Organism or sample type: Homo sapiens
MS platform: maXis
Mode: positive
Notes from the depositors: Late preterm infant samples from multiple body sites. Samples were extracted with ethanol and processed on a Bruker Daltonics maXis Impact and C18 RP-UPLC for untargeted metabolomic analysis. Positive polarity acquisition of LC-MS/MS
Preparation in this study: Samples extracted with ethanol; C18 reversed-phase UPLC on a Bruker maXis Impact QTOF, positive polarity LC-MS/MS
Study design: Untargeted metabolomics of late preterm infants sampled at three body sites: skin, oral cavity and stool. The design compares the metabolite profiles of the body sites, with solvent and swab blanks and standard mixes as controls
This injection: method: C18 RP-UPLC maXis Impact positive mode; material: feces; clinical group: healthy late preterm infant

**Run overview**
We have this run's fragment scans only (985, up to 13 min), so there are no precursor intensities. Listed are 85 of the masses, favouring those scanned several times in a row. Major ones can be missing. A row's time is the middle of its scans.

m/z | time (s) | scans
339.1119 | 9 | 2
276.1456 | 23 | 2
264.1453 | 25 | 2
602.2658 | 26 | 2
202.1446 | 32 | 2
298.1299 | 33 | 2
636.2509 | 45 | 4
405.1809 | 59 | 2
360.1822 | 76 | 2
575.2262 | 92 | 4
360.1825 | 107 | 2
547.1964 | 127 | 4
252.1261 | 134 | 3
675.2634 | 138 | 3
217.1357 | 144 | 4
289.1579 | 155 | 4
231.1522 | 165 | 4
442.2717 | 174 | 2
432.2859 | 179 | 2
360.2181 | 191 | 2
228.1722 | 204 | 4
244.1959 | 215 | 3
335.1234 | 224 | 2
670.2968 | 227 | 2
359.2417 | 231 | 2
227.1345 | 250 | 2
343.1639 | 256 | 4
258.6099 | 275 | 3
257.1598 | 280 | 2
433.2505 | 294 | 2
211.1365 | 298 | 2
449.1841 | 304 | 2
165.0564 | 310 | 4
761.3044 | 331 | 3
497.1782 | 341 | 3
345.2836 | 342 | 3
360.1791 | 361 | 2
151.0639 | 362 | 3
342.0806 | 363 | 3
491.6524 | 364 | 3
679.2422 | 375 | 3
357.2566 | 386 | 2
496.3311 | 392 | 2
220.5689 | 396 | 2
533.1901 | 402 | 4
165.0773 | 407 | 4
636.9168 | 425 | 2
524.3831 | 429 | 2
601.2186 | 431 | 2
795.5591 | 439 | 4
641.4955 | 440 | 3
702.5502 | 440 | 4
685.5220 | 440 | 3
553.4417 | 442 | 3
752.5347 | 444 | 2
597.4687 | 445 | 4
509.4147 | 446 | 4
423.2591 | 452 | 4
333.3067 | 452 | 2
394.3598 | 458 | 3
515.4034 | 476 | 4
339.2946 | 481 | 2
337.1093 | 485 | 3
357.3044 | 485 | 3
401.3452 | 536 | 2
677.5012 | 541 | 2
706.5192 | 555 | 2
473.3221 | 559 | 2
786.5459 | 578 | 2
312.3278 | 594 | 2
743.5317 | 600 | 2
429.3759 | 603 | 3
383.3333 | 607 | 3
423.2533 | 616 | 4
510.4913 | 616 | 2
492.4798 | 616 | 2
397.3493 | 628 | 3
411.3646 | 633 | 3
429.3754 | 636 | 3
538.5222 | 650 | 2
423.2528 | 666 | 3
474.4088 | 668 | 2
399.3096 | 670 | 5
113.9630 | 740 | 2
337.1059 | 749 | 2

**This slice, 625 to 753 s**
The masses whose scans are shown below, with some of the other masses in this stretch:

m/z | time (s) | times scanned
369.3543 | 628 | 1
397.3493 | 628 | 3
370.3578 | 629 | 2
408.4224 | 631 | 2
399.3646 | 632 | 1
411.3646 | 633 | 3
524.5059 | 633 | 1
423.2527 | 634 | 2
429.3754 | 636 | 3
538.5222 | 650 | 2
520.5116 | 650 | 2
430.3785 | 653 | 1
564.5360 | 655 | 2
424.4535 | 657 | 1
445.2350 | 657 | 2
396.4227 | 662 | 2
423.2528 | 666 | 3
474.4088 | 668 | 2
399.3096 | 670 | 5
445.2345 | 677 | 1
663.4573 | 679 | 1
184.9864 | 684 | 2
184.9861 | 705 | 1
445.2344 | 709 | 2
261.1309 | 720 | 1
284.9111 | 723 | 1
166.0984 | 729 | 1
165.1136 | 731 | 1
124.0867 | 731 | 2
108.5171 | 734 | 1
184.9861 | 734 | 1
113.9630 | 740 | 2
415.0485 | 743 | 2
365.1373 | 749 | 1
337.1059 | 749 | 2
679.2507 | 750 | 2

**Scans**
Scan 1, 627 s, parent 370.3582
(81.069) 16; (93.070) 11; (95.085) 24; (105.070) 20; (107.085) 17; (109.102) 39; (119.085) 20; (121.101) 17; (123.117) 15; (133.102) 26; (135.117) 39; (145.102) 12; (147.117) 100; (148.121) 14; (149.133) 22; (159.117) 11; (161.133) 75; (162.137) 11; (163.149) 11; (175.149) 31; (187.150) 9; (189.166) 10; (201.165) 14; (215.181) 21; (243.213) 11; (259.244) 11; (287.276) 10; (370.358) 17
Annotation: Ion C27H45+, likely [M+H-2H2O]+ of C27H48O2; structure open. What was isolated is the M+1 isotope of that ion. (p = 0.75)

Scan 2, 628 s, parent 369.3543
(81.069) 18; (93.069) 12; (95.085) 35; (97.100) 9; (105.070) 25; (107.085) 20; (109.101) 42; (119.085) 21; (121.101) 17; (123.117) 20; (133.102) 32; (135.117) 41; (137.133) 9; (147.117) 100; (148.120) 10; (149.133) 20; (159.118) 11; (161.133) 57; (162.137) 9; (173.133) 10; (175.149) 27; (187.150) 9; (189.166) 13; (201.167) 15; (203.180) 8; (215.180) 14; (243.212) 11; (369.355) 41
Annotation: The ion is C27H45+. (p = 1.00). Class: Steroids and steroid derivatives.
Fragment ions: 81.069: C6H9+; 93.069: C7H9+; 95.085: C7H11+; 105.070: C8H9+; 107.085: C8H11+; 109.101: C8H13+; 119.085: C9H11+; 121.101: C9H13+; 123.117: C9H15+; 133.102: C10H13+; 135.117: C10H15+; 137.133: C10H17+; 147.117: C11H15+; 149.133: C11H17+; 159.118: C12H15+; 161.133: C12H17+; 173.133: C13H17+; 175.149: C13H19+; 187.150: C14H19+; 189.166: C14H21+; 201.167: C15H21+; 203.180: C15H23+; 215.180: C16H23+; 243.212: C18H27+; 369.355: C27H45+ (precursor)

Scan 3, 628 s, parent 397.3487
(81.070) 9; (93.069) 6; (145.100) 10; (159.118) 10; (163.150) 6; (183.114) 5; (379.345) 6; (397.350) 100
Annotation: Best ion formula, uncertain: C28H45O+. (p = 0.72).
Fragment ions: 81.070: C6H9+; 93.069: C7H9+; 159.118: C12H15+; 163.150: C12H19+; 397.350: C28H45O+ (precursor)

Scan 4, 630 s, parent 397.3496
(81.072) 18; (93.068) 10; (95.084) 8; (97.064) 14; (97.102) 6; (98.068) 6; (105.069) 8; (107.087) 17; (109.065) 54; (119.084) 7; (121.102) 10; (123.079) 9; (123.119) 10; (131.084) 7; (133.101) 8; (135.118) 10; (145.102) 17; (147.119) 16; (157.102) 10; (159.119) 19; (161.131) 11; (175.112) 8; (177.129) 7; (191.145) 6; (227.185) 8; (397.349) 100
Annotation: Ion C28H45O+, likely [M+H]+ of C28H44O; structure open. (p = 0.82).
Possible structures for C28H44O [M+H]+ (probability): CC=C(C)CCCC(C)C1CCC2C3CC=C4CC(=O)CCC4(C)C3CCC12C 0.09; C=C(C)C(C)CCC(C)C1CCC2C3CC=C4CC(=O)CCC4(C)C3CCC12C (in silico) 0.07; Vitamin D2, C=C1CCC(O)CC1=CC=C1CCCC2(C)C1CCC2C(C)C=CC(C)C(C)C 0.04; other 0.80
Fragment ions: 97.064: C6H9O+; 97.102: C7H13+; 105.069: C8H9+; 107.087: C8H11+; 109.065: C7H9O+; 119.084: C9H11+; 121.102: C9H13+; 133.101: C10H13+; 135.118: C10H15+; 145.102: C11H13+; 147.119: C11H15+; 157.102: C12H13+; 159.119: C12H15+; 175.112: C12H15O+; 177.129: C12H17O+; 191.145: C13H19O+; 397.349: C28H45O+ (precursor)

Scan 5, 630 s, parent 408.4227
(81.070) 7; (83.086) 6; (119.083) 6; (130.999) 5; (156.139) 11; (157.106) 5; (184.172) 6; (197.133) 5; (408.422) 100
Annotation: Tentatively the lipid FA 27:1 amide (C27H53NO, [M+H]+). (p = 0.54).
Fragment ions: 81.070: C6H9+; 83.086: C6H11+; 156.139: C9H18NO+; 184.172: C11H22NO+; 408.422: C27H54NO+ (precursor)

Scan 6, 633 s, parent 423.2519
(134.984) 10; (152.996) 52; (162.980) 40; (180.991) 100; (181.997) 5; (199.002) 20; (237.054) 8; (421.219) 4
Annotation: Tentatively dibutyl 2-dibutoxyphosphorylbutanedioate, CCCCOC(=O)CC(C(=O)OCCCC)P(=O)(OCCCC)OCCCC (C20H39O7P, [M+H]+). (p = 0.64).
Possible structures for C20H39O7P [M+H]+ (probability): dibutyl 2-dibutoxyphosphorylbutanedioate, CCCCOC(=O)CC(C(=O)OCCCC)P(=O)(OCCCC)OCCCC 0.64; other 0.36
Fragment ions: 134.984: C3H4O4P+; 152.996: C3H6O5P+; 162.980: C4H4O5P+; 180.991: C4H6O6P+; 237.054: C8H14O6P+

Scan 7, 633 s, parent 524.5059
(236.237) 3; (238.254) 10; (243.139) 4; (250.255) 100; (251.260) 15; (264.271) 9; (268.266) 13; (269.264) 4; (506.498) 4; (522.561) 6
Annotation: Ion C33H66NO3+, likely [M+H]+ of C33H65NO3; structure open. (p = 0.99).
Fragment ions: 238.254: C16H32N+; 250.255: C17H32N+; 264.271: C18H34N+; 268.266: C17H34NO+

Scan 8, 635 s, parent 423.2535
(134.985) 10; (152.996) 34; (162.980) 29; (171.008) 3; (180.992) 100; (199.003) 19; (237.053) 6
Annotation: Tentatively dibutyl 2-dibutoxyphosphorylbutanedioate, CCCCOC(=O)CC(C(=O)OCCCC)P(=O)(OCCCC)OCCCC (C20H39O7P, [M+H]+). A better scan would help confirm this. (p = 0.58).
Possible structures for C20H39O7P [M+H]+ (probability): dibutyl 2-dibutoxyphosphorylbutanedioate, CCCCOC(=O)CC(C(=O)OCCCC)P(=O)(OCCCC)OCCCC 0.58; other 0.42
Fragment ions: 134.985: C3H4O4P+; 152.996: C3H6O5P+; 162.980: C4H4O5P+; 180.992: C4H6O6P+; 237.053: C8H14O6P+

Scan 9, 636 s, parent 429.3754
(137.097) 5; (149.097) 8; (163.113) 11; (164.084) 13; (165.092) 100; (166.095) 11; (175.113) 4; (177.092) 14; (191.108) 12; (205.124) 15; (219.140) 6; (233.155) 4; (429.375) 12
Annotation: Ion C29H49O2+, likely [M+H]+ of C29H48O2; structure open. (p = 0.74). Class: Prenol lipids.
Fragment ions: 137.097: C9H13O+; 149.097: C10H13O+; 163.113: C11H15O+; 165.092: C10H13O2+; 175.113: C12H15O+; 177.092: C11H13O2+; 191.108: C12H15O2+; 205.124: C13H17O2+; 219.140: C14H19O2+; 429.375: C29H49O2+ (precursor)

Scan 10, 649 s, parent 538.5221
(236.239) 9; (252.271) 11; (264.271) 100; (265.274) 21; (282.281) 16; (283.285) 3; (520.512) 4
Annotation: Cer 18:1;O2/16:0, C34H67NO3, [M+H]+; ceramide by its class-specific fragments.
Fragment ions: 236.239: C16H30N+; 252.271: C17H34N+; 264.271: C18H34N+; 282.281: C18H36NO+

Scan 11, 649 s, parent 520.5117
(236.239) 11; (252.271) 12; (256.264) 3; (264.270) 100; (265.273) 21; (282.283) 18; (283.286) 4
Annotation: Appears at about the same time as scan 10, and the two masses fit one molecule, C34H67NO3, as [M+H]+ there and [M+H-H2O]+ here. ceramide; Cer 18:1;O2/16:0; C34H67NO3; [M+H-H2O]+.
Fragment ions: 236.239: C16H30N+; 252.271: C17H34N+; 264.270: C18H34N+; 282.283: C18H36NO+

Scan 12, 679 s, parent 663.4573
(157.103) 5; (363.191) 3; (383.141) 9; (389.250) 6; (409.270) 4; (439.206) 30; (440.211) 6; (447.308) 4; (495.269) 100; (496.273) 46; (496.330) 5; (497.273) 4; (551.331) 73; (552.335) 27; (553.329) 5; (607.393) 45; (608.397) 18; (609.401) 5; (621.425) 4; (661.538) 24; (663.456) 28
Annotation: [M+H]+ of Tris(2,4-di-tert-butylphenyl)phosphate (C42H63O4P); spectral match. CC(C)(C)c1ccc(OP(=O)(Oc2ccc(C(C)(C)C)cc2C(C)(C)C)Oc2ccc(C(C)(C)C)cc2C(C)(C)C)c(C(C)(C)C)c1. Compound class: Organic phosphoric acids and derivatives.
Fragment ions: 383.141: C22H24O4P+; 439.206: C26H32O4P+; 495.269: C30H40O4P+; 551.331: C34H48O4P+; 607.393: C38H56O4P+; 663.456: C42H64O4P+ (precursor)

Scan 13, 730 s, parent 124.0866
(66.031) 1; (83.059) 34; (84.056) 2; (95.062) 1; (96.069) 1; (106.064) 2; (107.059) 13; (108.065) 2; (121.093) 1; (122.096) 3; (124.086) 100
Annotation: The ion is C6H10N3+. (p = 1.00). Class: Diazines.
Fragment ions: 83.059: C4H7N2+; 84.056: C3H6N3+; 95.062: C5H7N2+; 107.059: C6H7N2+; 124.086: C6H10N3+ (precursor)

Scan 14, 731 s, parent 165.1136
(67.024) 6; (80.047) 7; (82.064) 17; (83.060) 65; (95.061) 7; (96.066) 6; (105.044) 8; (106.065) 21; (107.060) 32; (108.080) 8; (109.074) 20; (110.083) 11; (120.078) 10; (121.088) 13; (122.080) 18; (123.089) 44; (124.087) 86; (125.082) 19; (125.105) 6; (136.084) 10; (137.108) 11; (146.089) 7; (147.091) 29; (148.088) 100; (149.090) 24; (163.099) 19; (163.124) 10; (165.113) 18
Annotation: The ion is C8H13N4+. (p = 0.97).
Fragment ions: 83.060: C4H7N2+; 95.061: C5H7N2+; 105.044: C6H5N2+; 106.065: C7H8N+; 107.060: C6H7N2+; 108.080: C7H10N+; 124.087: C6H10N3+; 125.082: C5H9N4+; 148.088: C8H10N3+; 165.113: C8H13N4+ (precursor)

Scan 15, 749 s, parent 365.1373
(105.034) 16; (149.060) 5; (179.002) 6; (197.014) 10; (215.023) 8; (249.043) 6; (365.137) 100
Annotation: Best ion formula, uncertain: C20H22NaO5+.

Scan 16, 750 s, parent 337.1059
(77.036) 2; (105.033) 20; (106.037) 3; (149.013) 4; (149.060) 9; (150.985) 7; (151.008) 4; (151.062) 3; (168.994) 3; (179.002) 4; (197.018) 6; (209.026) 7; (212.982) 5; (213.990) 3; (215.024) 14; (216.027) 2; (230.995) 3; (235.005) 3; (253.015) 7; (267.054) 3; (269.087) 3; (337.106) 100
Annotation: Best ion formula, uncertain: C18H18NaO5+. A better scan would help confirm this.

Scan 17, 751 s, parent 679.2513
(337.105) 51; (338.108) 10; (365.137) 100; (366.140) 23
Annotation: Ranked ion formulas (unconfirmed): C29H43O18+, score 0.18. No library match.

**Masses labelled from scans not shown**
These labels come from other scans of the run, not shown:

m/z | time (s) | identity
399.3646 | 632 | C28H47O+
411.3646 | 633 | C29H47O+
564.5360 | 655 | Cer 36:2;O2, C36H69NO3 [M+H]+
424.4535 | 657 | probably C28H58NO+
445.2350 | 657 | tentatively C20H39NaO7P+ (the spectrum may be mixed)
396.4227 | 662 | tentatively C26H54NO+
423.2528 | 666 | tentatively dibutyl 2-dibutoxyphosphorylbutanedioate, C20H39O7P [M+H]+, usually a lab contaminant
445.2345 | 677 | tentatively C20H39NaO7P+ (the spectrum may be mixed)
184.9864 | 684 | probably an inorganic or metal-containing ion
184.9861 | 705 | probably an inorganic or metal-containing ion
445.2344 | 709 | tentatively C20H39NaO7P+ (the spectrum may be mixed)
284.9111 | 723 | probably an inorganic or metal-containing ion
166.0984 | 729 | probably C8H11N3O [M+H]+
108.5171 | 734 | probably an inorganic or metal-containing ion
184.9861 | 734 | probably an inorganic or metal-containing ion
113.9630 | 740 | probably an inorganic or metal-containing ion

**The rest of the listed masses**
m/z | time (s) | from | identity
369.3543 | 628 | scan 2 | C27H45+
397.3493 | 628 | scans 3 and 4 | probably C28H44O [M+H]+
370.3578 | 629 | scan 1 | perhaps an isotope peak of C27H45+
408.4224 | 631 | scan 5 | tentatively FA 27:1 amide, C27H53NO [M+H]+
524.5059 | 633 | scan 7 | probably C33H65NO3 [M+H]+
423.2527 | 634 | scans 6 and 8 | tentatively dibutyl 2-dibutoxyphosphorylbutanedioate, C20H39O7P [M+H]+, usually a lab contaminant
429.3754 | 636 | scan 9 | probably C29H48O2 [M+H]+
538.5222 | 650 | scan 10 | Cer 18:1;O2/16:0, C34H67NO3 [M+H]+
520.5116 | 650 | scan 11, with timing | probably [M+H-H2O]+ of the molecule that gives 538.5222 (Cer 18:1;O2/16:0)
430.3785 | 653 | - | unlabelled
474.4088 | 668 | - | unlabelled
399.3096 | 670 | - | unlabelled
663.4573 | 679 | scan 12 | putatively Tris(2,4-di-tert-butylphenyl)phosphate, C42H63O4P [M+H]+, usually a lab contaminant
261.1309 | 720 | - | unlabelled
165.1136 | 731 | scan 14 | C8H13N4+
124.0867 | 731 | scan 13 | C6H10N3+
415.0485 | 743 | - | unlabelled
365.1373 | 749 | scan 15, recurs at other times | tentatively C20H22NaO5+ (perhaps background, or a peak's tail)
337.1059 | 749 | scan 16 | tentatively C18H18NaO5+
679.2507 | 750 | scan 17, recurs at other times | unlabelled (perhaps background, or a peak's tail)

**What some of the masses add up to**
- At 650 s, 2 masses probably come from one molecule, Cer 18:1;O2/16:0 (C34H67NO3): 538.5222 [M+H]+ and 520.5116 [M+H-H2O]+.